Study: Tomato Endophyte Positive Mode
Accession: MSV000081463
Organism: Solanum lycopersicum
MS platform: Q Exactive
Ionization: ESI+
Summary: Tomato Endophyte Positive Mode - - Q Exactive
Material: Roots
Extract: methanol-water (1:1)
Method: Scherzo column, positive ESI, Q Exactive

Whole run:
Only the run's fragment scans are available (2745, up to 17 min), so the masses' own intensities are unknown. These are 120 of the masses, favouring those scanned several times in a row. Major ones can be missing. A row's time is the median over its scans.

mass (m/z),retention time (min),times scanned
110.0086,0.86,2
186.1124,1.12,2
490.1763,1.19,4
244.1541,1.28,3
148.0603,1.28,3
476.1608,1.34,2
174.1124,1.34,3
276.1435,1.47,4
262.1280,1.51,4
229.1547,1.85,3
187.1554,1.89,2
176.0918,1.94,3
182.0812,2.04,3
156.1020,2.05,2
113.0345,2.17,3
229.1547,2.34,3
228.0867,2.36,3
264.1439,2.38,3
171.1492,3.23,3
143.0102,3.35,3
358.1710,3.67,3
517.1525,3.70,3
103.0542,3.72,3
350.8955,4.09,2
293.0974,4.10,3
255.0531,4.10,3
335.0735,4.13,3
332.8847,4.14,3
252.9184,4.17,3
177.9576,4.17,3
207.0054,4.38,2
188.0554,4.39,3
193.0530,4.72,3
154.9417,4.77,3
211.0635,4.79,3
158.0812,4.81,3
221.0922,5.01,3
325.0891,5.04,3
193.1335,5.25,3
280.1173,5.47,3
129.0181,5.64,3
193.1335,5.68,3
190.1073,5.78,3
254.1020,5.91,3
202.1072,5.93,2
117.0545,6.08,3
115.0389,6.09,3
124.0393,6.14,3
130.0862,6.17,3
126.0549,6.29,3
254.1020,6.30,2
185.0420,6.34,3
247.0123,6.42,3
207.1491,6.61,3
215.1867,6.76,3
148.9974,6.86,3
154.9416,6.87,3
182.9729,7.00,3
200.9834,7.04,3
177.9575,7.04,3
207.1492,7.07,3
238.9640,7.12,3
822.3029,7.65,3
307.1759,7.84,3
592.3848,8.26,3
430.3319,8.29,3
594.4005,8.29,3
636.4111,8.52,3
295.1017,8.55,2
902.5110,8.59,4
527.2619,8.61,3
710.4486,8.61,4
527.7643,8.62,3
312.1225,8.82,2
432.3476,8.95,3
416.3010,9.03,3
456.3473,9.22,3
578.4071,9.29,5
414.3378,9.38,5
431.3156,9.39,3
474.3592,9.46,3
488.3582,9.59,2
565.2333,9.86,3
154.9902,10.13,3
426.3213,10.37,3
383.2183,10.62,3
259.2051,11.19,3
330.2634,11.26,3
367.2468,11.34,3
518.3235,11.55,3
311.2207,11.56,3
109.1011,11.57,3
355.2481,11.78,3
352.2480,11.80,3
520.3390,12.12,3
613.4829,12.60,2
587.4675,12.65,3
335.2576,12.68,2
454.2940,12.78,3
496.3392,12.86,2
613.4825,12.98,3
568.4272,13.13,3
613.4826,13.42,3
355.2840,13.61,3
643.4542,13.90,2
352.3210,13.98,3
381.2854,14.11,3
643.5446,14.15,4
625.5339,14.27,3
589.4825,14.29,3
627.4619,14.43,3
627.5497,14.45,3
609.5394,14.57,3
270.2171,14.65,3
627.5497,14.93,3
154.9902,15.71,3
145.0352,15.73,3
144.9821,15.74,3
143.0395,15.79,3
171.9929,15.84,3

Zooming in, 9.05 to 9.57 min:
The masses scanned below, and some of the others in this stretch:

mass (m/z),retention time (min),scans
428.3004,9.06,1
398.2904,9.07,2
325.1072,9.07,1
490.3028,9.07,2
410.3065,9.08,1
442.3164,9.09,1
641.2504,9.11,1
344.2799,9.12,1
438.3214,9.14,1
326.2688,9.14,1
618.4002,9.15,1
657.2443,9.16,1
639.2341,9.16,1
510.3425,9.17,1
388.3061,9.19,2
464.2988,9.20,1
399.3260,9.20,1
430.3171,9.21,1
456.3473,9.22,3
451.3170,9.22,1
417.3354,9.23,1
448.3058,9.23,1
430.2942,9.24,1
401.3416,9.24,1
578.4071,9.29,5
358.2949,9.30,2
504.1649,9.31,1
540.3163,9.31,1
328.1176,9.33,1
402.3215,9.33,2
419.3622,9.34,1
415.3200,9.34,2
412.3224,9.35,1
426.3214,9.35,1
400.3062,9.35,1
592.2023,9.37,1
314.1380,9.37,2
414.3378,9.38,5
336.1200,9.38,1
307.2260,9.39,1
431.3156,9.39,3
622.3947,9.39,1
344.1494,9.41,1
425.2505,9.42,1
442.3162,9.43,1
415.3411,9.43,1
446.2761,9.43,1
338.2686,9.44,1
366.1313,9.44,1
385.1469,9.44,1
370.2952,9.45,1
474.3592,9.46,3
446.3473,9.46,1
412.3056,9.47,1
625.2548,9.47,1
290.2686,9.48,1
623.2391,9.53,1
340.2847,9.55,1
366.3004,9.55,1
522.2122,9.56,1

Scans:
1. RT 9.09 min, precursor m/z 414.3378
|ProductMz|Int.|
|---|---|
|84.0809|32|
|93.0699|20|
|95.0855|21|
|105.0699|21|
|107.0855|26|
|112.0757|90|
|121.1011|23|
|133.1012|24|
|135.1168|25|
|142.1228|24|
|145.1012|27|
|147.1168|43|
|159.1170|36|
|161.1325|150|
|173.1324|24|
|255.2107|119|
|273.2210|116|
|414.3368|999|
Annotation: C27H44NO2+; most likely C27H43NO2 as [M+H]+. No structure assigned.
Structure candidates for C27H43NO2 [M+H]+, most likely first:
- 0.11 CC1C=CC2(NC1)OC1CC3C4CCC5CC(O)CCC5(C)C4CCC3(C)C1C2C (in silico)
- 0.06 CC1CNC2=C(C1)OC1CC3C4CCC5CC(O)CCC5(C)C4CCC3(C)C1C2C
- 0.05 CC1CN=C(C(C)C2CCC3C4CCC5CC(O)CCC5(C)C4CCC23C)C(=O)C1
- 0.78 something else
Peak assignments:
- 414.3368 C27H44NO2+ (precursor)
- 273.2210 C19H29O+
- 255.2107 C19H27+
- 173.1324 C13H17+
- 161.1325 C12H17+
- 159.1170 C12H15+
- 147.1168 C11H15+
- 145.1012 C11H13+
- 142.1228 C8H16NO+
- 135.1168 C10H15+
- 133.1012 C10H13+
- 121.1011 C9H13+
- 112.0757 C6H10NO+
- 107.0855 C8H11+
- 105.0699 C8H9+
- 95.0855 C7H11+
- 93.0699 C7H9+
- 84.0809 C5H10N+

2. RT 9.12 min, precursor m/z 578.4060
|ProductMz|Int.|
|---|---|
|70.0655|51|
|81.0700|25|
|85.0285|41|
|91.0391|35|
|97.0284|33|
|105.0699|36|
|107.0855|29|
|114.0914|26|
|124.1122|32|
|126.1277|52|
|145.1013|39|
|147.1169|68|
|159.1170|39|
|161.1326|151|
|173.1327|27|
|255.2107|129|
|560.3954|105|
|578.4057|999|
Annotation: Tentatively CC1CCC2(NC1)OC1CC3C4CCC5CC(OC6OC(CO)C(O)C(O)C6O)CCC5(C)C4CCC3(C)C1C2C or a related isomer (C33H55NO7, [M+H]+). Class: Steroids and steroid derivatives.
Peak assignments:
- 578.4057 C33H56NO7+ (precursor)
- 560.3954 C33H54NO6+ (loss of H2O)
- 255.2107 C19H27+
- 173.1327 C13H17+
- 161.1326 C12H17+
- 159.1170 C12H15+
- 147.1169 C11H15+
- 145.1013 C11H13+
- 126.1277 C8H16N+
- 124.1122 C8H14N+
- 114.0914 C6H12NO+
- 107.0855 C8H11+
- 105.0699 C8H9+
- 97.0284 C5H5O2+
- 91.0391 C3H7O3+
- 85.0285 C4H5O2+
- 81.0700 C6H9+
- 70.0655 C4H8N+

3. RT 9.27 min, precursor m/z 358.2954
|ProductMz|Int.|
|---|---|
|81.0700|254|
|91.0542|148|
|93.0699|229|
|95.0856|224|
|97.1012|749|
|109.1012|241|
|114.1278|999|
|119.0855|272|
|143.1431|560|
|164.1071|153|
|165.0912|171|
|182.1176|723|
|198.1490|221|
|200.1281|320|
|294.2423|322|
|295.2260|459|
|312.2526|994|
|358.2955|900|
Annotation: The ion is C20H40NO4+. A better scan would help confirm this.
Peak assignments:
- 358.2955 C20H40NO4+ (precursor)
- 312.2526 C18H34NO3+ (loss of C2H6O)
- 295.2260 C18H31O3+
- 294.2423 C18H32NO2+
- 200.1281 C10H18NO3+
- 198.1490 C11H20NO2+
- 182.1176 C10H16NO2+
- 165.0912 C10H13O2+
- 164.1071 C10H14NO+
- 143.1431 C9H19O+
- 119.0855 C9H11+
- 114.1278 C7H16N+
- 109.1012 C8H13+
- 97.1012 C7H13+
- 95.0856 C7H11+
- 93.0699 C7H9+
- 91.0542 C7H7+
- 81.0700 C6H9+

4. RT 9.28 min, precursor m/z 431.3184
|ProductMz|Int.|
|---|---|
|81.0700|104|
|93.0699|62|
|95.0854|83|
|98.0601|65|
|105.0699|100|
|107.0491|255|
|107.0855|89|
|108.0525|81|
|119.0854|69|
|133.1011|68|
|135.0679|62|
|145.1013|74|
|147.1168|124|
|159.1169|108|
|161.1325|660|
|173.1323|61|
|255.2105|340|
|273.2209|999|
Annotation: C27H43O4+; most likely C27H42O4 as [M+H]+. No structure assigned. Class: Steroids and steroid derivatives.
Peak assignments:
- 273.2209 C19H29O+
- 255.2105 C19H27+
- 173.1323 C13H17+
- 161.1325 C12H17+
- 159.1169 C12H15+
- 147.1168 C11H15+
- 145.1013 C11H13+
- 133.1011 C10H13+
- 119.0854 C9H11+
- 107.0855 C8H11+
- 107.0491 C7H7O+
- 105.0699 C8H9+
- 95.0854 C7H11+
- 93.0699 C7H9+
- 81.0700 C6H9+

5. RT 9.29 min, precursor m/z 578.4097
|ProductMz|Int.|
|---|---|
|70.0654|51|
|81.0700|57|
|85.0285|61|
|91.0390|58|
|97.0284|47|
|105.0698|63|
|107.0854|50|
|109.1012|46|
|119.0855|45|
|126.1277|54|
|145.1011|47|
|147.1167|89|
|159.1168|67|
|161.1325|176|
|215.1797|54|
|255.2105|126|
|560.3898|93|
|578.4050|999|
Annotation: Fragments with one fitting formula: 161.1325 C12H17+, 159.1168 C12H15+, 147.1167 C11H15+, 145.1011 C11H13+, 126.1277 C8H16N+, 119.0855 C9H11+, 109.1012 C8H13+, 107.0854 C8H11+, 105.0698 C8H9+, 97.0284 C5H5O2+, 91.0390 C3H7O3+, 85.0285 C4H5O2+, 81.0700 C6H9+, 70.0654 C4H8N+. Often a marker: 70.0654 (proline immonium); isomers are possible. No formula scored well. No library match.

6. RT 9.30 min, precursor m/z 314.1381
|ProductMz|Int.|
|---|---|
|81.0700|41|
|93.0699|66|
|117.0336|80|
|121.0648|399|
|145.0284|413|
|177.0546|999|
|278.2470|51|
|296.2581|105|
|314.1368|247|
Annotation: C18H19NO4, seen as [M+H]+. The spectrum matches feruloyltyramine, COc1cc(C=CC(=O)NCCc2ccc(O)cc2)ccc1O (MSI level 2). Belongs to Benzenoids / Phenols.
Peak assignments:
- 314.1368 C18H20NO4+ (precursor)
- 177.0546 C10H9O3+ feruloyl acylium
- 145.0284 C9H5O2+
- 121.0648 C8H9O+ (piece *CCc1ccc(O)cc1)
- 117.0336 C8H5O+
- 93.0699 C7H9+

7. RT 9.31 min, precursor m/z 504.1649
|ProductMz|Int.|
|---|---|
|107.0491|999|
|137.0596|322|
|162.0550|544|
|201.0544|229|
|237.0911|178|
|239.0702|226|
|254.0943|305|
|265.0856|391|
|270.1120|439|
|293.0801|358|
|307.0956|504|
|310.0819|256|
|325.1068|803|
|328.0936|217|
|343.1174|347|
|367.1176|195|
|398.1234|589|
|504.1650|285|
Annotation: Ion formula probably C28H26NO8+.
Peak assignments:
- 504.1650 C28H26NO8+ (precursor)
- 398.1234 C21H20NO7+
- 367.1176 C21H19O6+
- 343.1174 C19H19O6+
- 328.0936 C18H16O6+•
- 325.1068 C19H17O5+
- 307.0956 C19H15O4+
- 293.0801 C18H13O4+
- 270.1120 C16H16NO3+
- 265.0856 C17H13O3+
- 254.0943 C16H14O3+•
- 239.0702 C15H11O3+
- 237.0911 C16H13O2+
- 201.0544 C12H9O3+
- 162.0550 C9H8NO2+
- 137.0596 C8H9O2+
- 107.0491 C7H7O+

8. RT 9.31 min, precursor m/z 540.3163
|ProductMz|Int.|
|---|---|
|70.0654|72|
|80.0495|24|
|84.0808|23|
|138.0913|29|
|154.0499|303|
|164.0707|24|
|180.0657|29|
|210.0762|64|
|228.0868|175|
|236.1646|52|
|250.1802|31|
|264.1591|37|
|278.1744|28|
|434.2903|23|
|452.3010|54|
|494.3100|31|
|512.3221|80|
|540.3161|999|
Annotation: Ion formula probably C28H46NO9+.
Peak assignments:
- 540.3161 C28H46NO9+ (precursor)
- 512.3221 C27H46NO8+ (loss of CO)
- 494.3100 C27H44NO7+ (loss of CH2O2)
- 452.3010 C25H42NO6+ (loss of C3H4O3)
- 434.2903 C25H40NO5+
- 278.1744 C16H24NO3+
- 264.1591 C15H22NO3+
- 250.1802 C15H24NO2+
- 236.1646 C14H22NO2+
- 228.0868 C10H14NO5+
- 210.0762 C10H12NO4+
- 180.0657 C9H10NO3+
- 164.0707 C9H10NO2+
- 154.0499 C7H8NO3+
- 138.0913 C8H12NO+
- 84.0808 C5H10N+
- 80.0495 C5H6N+
- 70.0654 C4H8N+

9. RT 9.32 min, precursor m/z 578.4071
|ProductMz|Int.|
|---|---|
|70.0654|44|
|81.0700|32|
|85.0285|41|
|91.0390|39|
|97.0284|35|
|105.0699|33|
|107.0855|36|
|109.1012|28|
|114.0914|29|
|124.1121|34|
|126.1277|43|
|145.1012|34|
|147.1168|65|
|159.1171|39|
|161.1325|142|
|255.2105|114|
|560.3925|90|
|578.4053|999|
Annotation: C33H56NO7+; most likely C33H55NO7 as [M+H]+. No structure assigned. Class: Steroids and steroid derivatives.
Structure candidates for C33H55NO7 [M+H]+, most likely first:
- 0.46 CC1CCC2(NC1)OC1CC3C4CCC5CC(OC6OC(CO)C(O)C(O)C6O)CCC5(C)C4CCC3(C)C1C2C
- 0.54 something else
Peak assignments:
- 578.4053 C33H56NO7+ (precursor)
- 560.3925 C33H54NO6+ (loss of H2O)
- 255.2105 C19H27+
- 161.1325 C12H17+
- 159.1171 C12H15+
- 147.1168 C11H15+
- 145.1012 C11H13+
- 126.1277 C8H16N+
- 124.1121 C8H14N+
- 114.0914 C6H12NO+
- 109.1012 C8H13+
- 107.0855 C8H11+
- 105.0699 C8H9+
- 97.0284 C5H5O2+
- 91.0390 C3H7O3+
- 85.0285 C4H5O2+
- 81.0700 C6H9+
- 70.0654 C4H8N+

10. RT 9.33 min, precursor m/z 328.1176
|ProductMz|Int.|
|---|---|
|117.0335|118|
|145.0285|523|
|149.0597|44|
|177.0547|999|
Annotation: The ion is C18H18NO5+.
Peak assignments:
- 177.0547 C10H9O3+
- 149.0597 C9H9O2+
- 145.0285 C9H5O2+
- 117.0335 C8H5O+

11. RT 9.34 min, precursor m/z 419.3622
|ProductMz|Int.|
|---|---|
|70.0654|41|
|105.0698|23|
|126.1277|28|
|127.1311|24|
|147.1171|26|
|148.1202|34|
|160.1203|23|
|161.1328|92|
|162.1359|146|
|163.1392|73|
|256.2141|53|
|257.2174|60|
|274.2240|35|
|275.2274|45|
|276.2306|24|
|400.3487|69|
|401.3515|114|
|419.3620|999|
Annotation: Precursor loses H2O to 401.3515. Formula candidates: C26H47N2O2+ 0.89. Top candidate: [M+H]+ of C26H46N2O2. Under C26H47N2O2+: assigned ions: 401.3515 C26H45N2O+, 161.1328 C12H17+, 147.1171 C11H15+, 126.1277 C8H16N+, 105.0698 C8H9+, 70.0654 C4H8N+. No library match.

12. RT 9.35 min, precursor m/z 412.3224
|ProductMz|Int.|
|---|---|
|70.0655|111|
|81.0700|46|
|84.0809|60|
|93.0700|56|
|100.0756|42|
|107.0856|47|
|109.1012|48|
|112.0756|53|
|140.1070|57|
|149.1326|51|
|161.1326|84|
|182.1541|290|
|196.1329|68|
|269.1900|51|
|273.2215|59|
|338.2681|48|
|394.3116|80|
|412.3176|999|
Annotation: Precursor loses H2O to 394.3116. Formula candidates: C27H42NO2+ 0.76. Under C27H42NO2+: assigned product ions: 394.3116 C27H40NO+, 273.2215 C19H29O+, 269.1900 C19H25O+, 196.1329 C11H18NO2+, 182.1541 C11H20NO+, 161.1326 C12H17+, 149.1326 C11H17+, 140.1070 C8H14NO+, 112.0756 C6H10NO+, 109.1012 C8H13+, 107.0856 C8H11+, 100.0756 C5H10NO+, 93.0700 C7H9+, 84.0809 C5H10N+, 81.0700 C6H9+, 70.0655 C4H8N+. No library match.

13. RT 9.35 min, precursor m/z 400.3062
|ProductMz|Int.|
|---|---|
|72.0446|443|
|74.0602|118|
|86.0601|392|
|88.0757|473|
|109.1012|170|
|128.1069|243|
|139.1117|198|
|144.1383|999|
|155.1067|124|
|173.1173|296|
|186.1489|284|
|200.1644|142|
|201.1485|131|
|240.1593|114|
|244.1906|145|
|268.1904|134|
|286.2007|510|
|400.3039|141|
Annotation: The ion is C22H42NO5+. A better scan would help confirm this.
Peak assignments:
- 400.3039 C22H42NO5+ (precursor)
- 286.2007 C15H28NO4+
- 268.1904 C15H26NO3+
- 244.1906 C13H26NO3+
- 240.1593 C13H22NO3+
- 201.1485 C11H21O3+
- 200.1644 C11H22NO2+
- 186.1489 C10H20NO2+
- 173.1173 C9H17O3+
- 155.1067 C9H15O2+
- 144.1383 C8H18NO+
- 139.1117 C9H15O+
- 128.1069 C7H14NO+
- 109.1012 C8H13+
- 88.0757 C4H10NO+
- 86.0601 C4H8NO+
- 74.0602 C3H8NO+
- 72.0446 C3H6NO+

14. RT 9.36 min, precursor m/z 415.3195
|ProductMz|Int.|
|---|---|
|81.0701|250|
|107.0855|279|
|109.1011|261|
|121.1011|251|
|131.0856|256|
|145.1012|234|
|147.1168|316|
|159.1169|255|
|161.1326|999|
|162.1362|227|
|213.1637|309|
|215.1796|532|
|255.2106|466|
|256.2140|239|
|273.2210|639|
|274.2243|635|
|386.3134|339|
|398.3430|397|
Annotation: Fragments with one fitting formula: 161.1326 C12H17+, 159.1169 C12H15+, 147.1168 C11H15+, 145.1012 C11H13+, 131.0856 C10H11+, 121.1011 C9H13+, 109.1011 C8H13+, 107.0855 C8H11+, 81.0701 C6H9+. No formula scored well. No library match.

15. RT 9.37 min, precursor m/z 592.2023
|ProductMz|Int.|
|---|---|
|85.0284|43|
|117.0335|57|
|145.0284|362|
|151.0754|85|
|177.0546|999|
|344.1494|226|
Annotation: C28H34NO13+; most likely C28H33NO13 as [M+H]+. No structure assigned. Class: Organooxygen compounds.
Peak assignments:
- 344.1494 C19H22NO5+
- 177.0546 C10H9O3+
- 151.0754 C9H11O2+
- 145.0284 C9H5O2+
- 117.0335 C8H5O+
- 85.0284 C4H5O2+

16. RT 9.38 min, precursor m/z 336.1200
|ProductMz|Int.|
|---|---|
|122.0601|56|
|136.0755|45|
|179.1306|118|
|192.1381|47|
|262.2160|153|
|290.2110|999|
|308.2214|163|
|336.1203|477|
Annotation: Appears at about the same time as scan 6, and the two masses fit one molecule, C18H19NO4, as [M+H]+ there and [M+Na]+ here. That would make the ion C18H19NNaO4+.

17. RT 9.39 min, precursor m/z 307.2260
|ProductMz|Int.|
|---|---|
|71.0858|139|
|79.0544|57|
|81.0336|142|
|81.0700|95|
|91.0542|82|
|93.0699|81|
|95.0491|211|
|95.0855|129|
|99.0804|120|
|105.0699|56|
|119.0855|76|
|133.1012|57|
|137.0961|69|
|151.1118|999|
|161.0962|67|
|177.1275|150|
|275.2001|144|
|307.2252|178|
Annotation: The ion is C19H31O3+.
Structure candidates for C19H30O3 [M+H]+, most likely first:
- 0.08 methyl 9-(5-pentylfuran-2-yl)non-8-enoate, CCCCCc1ccc(C=CCCCCCCC(=O)OC)o1
- 0.04 CCC=CCC1C(=O)C=CC1CCCCCCCC(=O)OC
- 0.88 something else
Peak assignments:
- 307.2252 C19H31O3+ (precursor)
- 275.2001 C18H27O2+ (loss of CH4O)
- 177.1275 C12H17O+
- 161.0962 C11H13O+
- 151.1118 C10H15O+
- 137.0961 C9H13O+
- 133.1012 C10H13+
- 119.0855 C9H11+
- 105.0699 C8H9+
- 99.0804 C6H11O+
- 95.0855 C7H11+
- 95.0491 C6H7O+
- 93.0699 C7H9+
- 91.0542 C7H7+
- 81.0700 C6H9+
- 81.0336 C5H5O+
- 79.0544 C6H7+
- 71.0858 C5H11+

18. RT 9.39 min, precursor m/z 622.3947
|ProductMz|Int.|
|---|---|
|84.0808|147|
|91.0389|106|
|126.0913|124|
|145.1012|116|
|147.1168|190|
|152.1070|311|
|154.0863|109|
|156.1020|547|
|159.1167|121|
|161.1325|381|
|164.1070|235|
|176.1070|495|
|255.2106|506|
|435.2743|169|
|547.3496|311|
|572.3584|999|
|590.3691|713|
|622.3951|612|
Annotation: C34H56NO9+; most likely C34H55NO9 as [M+H]+. No structure assigned. Class: Steroids and steroid derivatives.
Peak assignments:
- 622.3951 C34H56NO9+ (precursor)
- 590.3691 C33H52NO8+ (loss of CH4O)
- 572.3584 C33H50NO7+
- 547.3496 C31H49NO7+•
- 435.2743 C25H39O6+
- 255.2106 C19H27+
- 176.1070 C11H14NO+
- 164.1070 C10H14NO+
- 161.1325 C12H17+
- 159.1167 C12H15+
- 156.1020 C8H14NO2+
- 154.0863 C8H12NO2+
- 152.1070 C9H14NO+
- 147.1168 C11H15+
- 145.1012 C11H13+
- 126.0913 C7H12NO+
- 91.0389 C3H7O3+
- 84.0808 C5H10N+

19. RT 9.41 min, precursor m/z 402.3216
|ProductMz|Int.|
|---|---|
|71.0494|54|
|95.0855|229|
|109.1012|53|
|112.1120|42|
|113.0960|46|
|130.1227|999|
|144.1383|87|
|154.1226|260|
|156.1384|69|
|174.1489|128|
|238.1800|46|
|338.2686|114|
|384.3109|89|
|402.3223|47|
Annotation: C22H44NO5+; most likely C22H43NO5 as [M+H]+. No structure assigned.
Peak assignments:
- 402.3223 C22H44NO5+ (precursor)
- 384.3109 C22H42NO4+ (loss of H2O)
- 338.2686 C20H36NO3+
- 174.1489 C9H20NO2+
- 156.1384 C9H18NO+
- 154.1226 C9H16NO+
- 144.1383 C8H18NO+
- 130.1227 C7H16NO+
- 113.0960 C7H13O+
- 112.1120 C7H14N+
- 109.1012 C8H13+
- 95.0855 C7H11+
- 71.0494 C4H7O+

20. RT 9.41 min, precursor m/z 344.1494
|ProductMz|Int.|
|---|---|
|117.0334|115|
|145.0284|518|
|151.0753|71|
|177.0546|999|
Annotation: C19H21NO5, seen as [M+H]+. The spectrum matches n-feruloyl-3-methoxytyramine, N(CCc1ccc(O)c(OC)c1)=C(O)C=Cc1ccc(O)c(OC)c1 (MSI level 2). Belongs to Cinnamic acids and derivatives.
Peak assignments:
- 177.0546 C10H9O3+
- 151.0753 C9H11O2+
- 145.0284 C9H5O2+
- 117.0334 C8H5O+

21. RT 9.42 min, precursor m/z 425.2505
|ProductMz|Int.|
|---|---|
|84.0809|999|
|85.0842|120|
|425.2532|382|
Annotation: Fragments with one fitting formula: 84.0809 C5H10N+. Often a marker: 84.0809 (lysine or pipecolate immonium); isomers are possible. No formula scored well. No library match.

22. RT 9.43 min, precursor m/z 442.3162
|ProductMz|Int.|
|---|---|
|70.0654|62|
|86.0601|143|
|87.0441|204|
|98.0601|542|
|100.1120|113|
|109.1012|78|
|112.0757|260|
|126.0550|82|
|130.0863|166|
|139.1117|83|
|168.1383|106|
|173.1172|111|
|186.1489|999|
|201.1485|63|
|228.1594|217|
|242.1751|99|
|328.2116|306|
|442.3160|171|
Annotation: Ion formula probably C24H44NO6+.
Peak assignments:
- 442.3160 C24H44NO6+ (precursor)
- 328.2116 C17H30NO5+
- 242.1751 C13H24NO3+
- 228.1594 C12H22NO3+
- 201.1485 C11H21O3+
- 186.1489 C10H20NO2+
- 173.1172 C9H17O3+
- 168.1383 C10H18NO+
- 139.1117 C9H15O+
- 130.0863 C6H12NO2+
- 126.0550 C6H8NO2+
- 112.0757 C6H10NO+
- 109.1012 C8H13+
- 100.1120 C6H14N+
- 98.0601 C5H8NO+
- 87.0441 C4H7O2+
- 86.0601 C4H8NO+
- 70.0654 C4H8N+

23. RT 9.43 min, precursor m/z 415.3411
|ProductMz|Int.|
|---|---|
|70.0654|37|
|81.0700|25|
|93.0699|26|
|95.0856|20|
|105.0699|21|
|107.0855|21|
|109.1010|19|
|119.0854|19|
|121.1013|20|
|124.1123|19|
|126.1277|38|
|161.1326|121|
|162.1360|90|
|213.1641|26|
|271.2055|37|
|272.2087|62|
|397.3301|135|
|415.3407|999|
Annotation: Ion formula probably C27H44NO2+. The selected precursor is its M+1 isotope peak.

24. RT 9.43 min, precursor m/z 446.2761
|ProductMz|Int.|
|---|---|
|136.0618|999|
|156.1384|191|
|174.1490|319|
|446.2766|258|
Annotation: Ion formula probably C23H36N5O4+. Another ion of the same compound would help confirm this.
Peak assignments:
- 446.2766 C23H36N5O4+ (precursor)
- 174.1490 C9H20NO2+
- 156.1384 C9H18NO+
- 136.0618 C5H6N5+

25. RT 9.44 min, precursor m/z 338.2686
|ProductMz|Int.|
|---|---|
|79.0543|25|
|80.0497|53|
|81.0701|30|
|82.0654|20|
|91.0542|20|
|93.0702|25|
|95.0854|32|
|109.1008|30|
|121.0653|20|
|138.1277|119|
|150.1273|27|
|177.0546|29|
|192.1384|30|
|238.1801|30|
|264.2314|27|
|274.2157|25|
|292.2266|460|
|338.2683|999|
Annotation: The ion is C20H36NO3+.
Peak assignments:
- 338.2683 C20H36NO3+ (precursor)
- 292.2266 C18H30NO2+ (loss of C2H6O)
- 274.2157 C18H28NO+
- 264.2314 C17H30NO+ (loss of C3H6O2)
- 238.1801 C14H24NO2+
- 192.1384 C12H18NO+
- 150.1273 C10H16N+
- 138.1277 C9H16N+
- 121.0653 C8H9O+
- 109.1008 C8H13+
- 95.0854 C7H11+
- 93.0702 C7H9+
- 91.0542 C7H7+
- 82.0654 C5H8N+
- 81.0701 C6H9+
- 80.0497 C5H6N+
- 79.0543 C6H7+

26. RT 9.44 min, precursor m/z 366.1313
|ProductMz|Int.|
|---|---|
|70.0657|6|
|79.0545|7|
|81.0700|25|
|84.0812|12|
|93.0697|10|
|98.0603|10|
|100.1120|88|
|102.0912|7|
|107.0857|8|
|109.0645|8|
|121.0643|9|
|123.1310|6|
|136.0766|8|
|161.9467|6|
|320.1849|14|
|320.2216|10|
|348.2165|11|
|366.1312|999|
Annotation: Comes out with scan 20, and the two masses fit one molecule, C19H21NO5, as [M+H]+ there and [M+Na]+ here. From this scan alone: Fragments with one fitting formula: 107.0857 C8H11+, 100.1120 C6H14N+, 98.0603 C5H8NO+, 93.0697 C7H9+, 84.0812 C5H10N+, 81.0700 C6H9+, 79.0545 C6H7+, 70.0657 C4H8N+. Formula candidates: C19H21NNaO5+ 0.13. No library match.

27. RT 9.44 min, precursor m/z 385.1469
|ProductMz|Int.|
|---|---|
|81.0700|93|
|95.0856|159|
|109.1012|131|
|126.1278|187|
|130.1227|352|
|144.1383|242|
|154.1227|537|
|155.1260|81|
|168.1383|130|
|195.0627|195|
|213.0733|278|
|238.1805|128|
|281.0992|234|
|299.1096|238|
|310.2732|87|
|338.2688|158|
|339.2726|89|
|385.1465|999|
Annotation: Fragments with one fitting formula: 154.1227 C9H16NO+, 144.1383 C8H18NO+, 130.1227 C7H16NO+, 126.1278 C8H16N+, 109.1012 C8H13+, 95.0856 C7H11+, 81.0700 C6H9+. No formula scored well. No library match.

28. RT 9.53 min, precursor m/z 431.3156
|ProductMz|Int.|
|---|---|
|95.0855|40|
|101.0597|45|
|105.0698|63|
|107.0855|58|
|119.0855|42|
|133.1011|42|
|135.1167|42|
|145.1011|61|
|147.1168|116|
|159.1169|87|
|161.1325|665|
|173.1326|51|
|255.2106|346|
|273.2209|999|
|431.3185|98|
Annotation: The ion is C27H43O4+. Class: Steroids and steroid derivatives.
Peak assignments:
- 431.3185 C27H43O4+ (precursor)
- 273.2209 C19H29O+
- 255.2106 C19H27+
- 173.1326 C13H17+
- 161.1325 C12H17+
- 159.1169 C12H15+
- 147.1168 C11H15+
- 145.1011 C11H13+
- 135.1167 C10H15+
- 133.1011 C10H13+
- 119.0855 C9H11+
- 107.0855 C8H11+
- 105.0698 C8H9+
- 101.0597 C5H9O2+
- 95.0855 C7H11+

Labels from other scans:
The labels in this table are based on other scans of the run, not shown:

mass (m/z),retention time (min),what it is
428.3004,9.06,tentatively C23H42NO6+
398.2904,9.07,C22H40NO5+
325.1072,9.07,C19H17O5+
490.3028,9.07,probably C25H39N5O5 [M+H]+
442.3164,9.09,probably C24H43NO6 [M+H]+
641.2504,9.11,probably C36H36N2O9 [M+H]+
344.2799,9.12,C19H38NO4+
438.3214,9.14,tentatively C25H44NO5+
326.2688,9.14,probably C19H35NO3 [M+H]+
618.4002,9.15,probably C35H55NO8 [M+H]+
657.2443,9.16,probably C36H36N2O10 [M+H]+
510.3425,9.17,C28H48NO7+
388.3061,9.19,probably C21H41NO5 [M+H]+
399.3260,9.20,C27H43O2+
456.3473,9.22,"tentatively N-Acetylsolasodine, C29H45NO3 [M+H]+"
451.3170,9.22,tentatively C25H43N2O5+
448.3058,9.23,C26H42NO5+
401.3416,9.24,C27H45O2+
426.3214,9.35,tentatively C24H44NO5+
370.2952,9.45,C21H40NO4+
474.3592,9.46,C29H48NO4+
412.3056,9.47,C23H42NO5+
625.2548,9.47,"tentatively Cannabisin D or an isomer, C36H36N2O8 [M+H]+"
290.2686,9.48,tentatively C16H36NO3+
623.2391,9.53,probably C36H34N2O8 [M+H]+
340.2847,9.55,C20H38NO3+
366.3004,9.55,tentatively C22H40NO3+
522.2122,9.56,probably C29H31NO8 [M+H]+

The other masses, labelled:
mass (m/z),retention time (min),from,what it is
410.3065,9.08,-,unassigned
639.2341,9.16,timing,probably [M+H-H2O]+ of the molecule that gives 657.2443 (C36H36N2O10)
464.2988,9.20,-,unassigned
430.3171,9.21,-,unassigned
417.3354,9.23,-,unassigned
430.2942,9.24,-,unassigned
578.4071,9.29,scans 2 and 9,"tentatively CC1CCC2(NC1)OC1CC3C4CCC5CC(OC6OC(CO)C(O)C(O)C6O)CCC5(C)C4CCC3(C)C1C2C or an isomer, C33H55NO7 [M+H]+"
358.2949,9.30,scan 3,probably C20H40NO4+
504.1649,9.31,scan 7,tentatively C28H26NO8+
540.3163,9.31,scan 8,tentatively C28H46NO9+
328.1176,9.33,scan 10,C18H18NO5+
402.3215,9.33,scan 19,probably C22H43NO5 [M+H]+
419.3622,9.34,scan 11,unassigned
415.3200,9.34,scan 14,unassigned
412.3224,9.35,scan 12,unassigned
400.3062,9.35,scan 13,probably C22H42NO5+
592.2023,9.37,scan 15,probably C28H33NO13 [M+H]+
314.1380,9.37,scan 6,"putatively feruloyltyramine, C18H19NO4 [M+H]+"
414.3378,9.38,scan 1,probably C27H43NO2 [M+H]+
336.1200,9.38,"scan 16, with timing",probably [M+Na]+ of the molecule that gives 314.1380 (putatively feruloyltyramine)
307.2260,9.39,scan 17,C19H31O3+
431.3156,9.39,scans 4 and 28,probably C27H42O4 [M+H]+
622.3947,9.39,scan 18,probably C34H55NO9 [M+H]+
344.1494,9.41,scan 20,"putatively n-feruloyl-3-methoxytyramine, C19H21NO5 [M+H]+"
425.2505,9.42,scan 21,unassigned
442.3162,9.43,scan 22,tentatively C24H44NO6+
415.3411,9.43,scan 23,perhaps an isotope peak of C27H44NO2+
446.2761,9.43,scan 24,tentatively C23H36N5O4+
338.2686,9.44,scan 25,C20H36NO3+
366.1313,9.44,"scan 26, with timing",probably [M+Na]+ of the molecule that gives 344.1494 (putatively n-feruloyl-3-methoxytyramine)
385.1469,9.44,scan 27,unassigned
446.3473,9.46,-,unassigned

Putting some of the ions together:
- At 9.16 min, 2 masses probably come from one molecule, C36H36N2O10: 657.2443 [M+H]+ and 639.2341 [M+H-H2O]+.
- At 9.37 min, 2 masses probably come from one molecule, putatively feruloyltyramine (C18H19NO4): 314.1380 [M+H]+ and 336.1200 [M+Na]+.
- At 9.41 min, 2 masses probably come from one molecule, putatively n-feruloyl-3-methoxytyramine (C19H21NO5): 344.1494 [M+H]+ and 366.1313 [M+Na]+.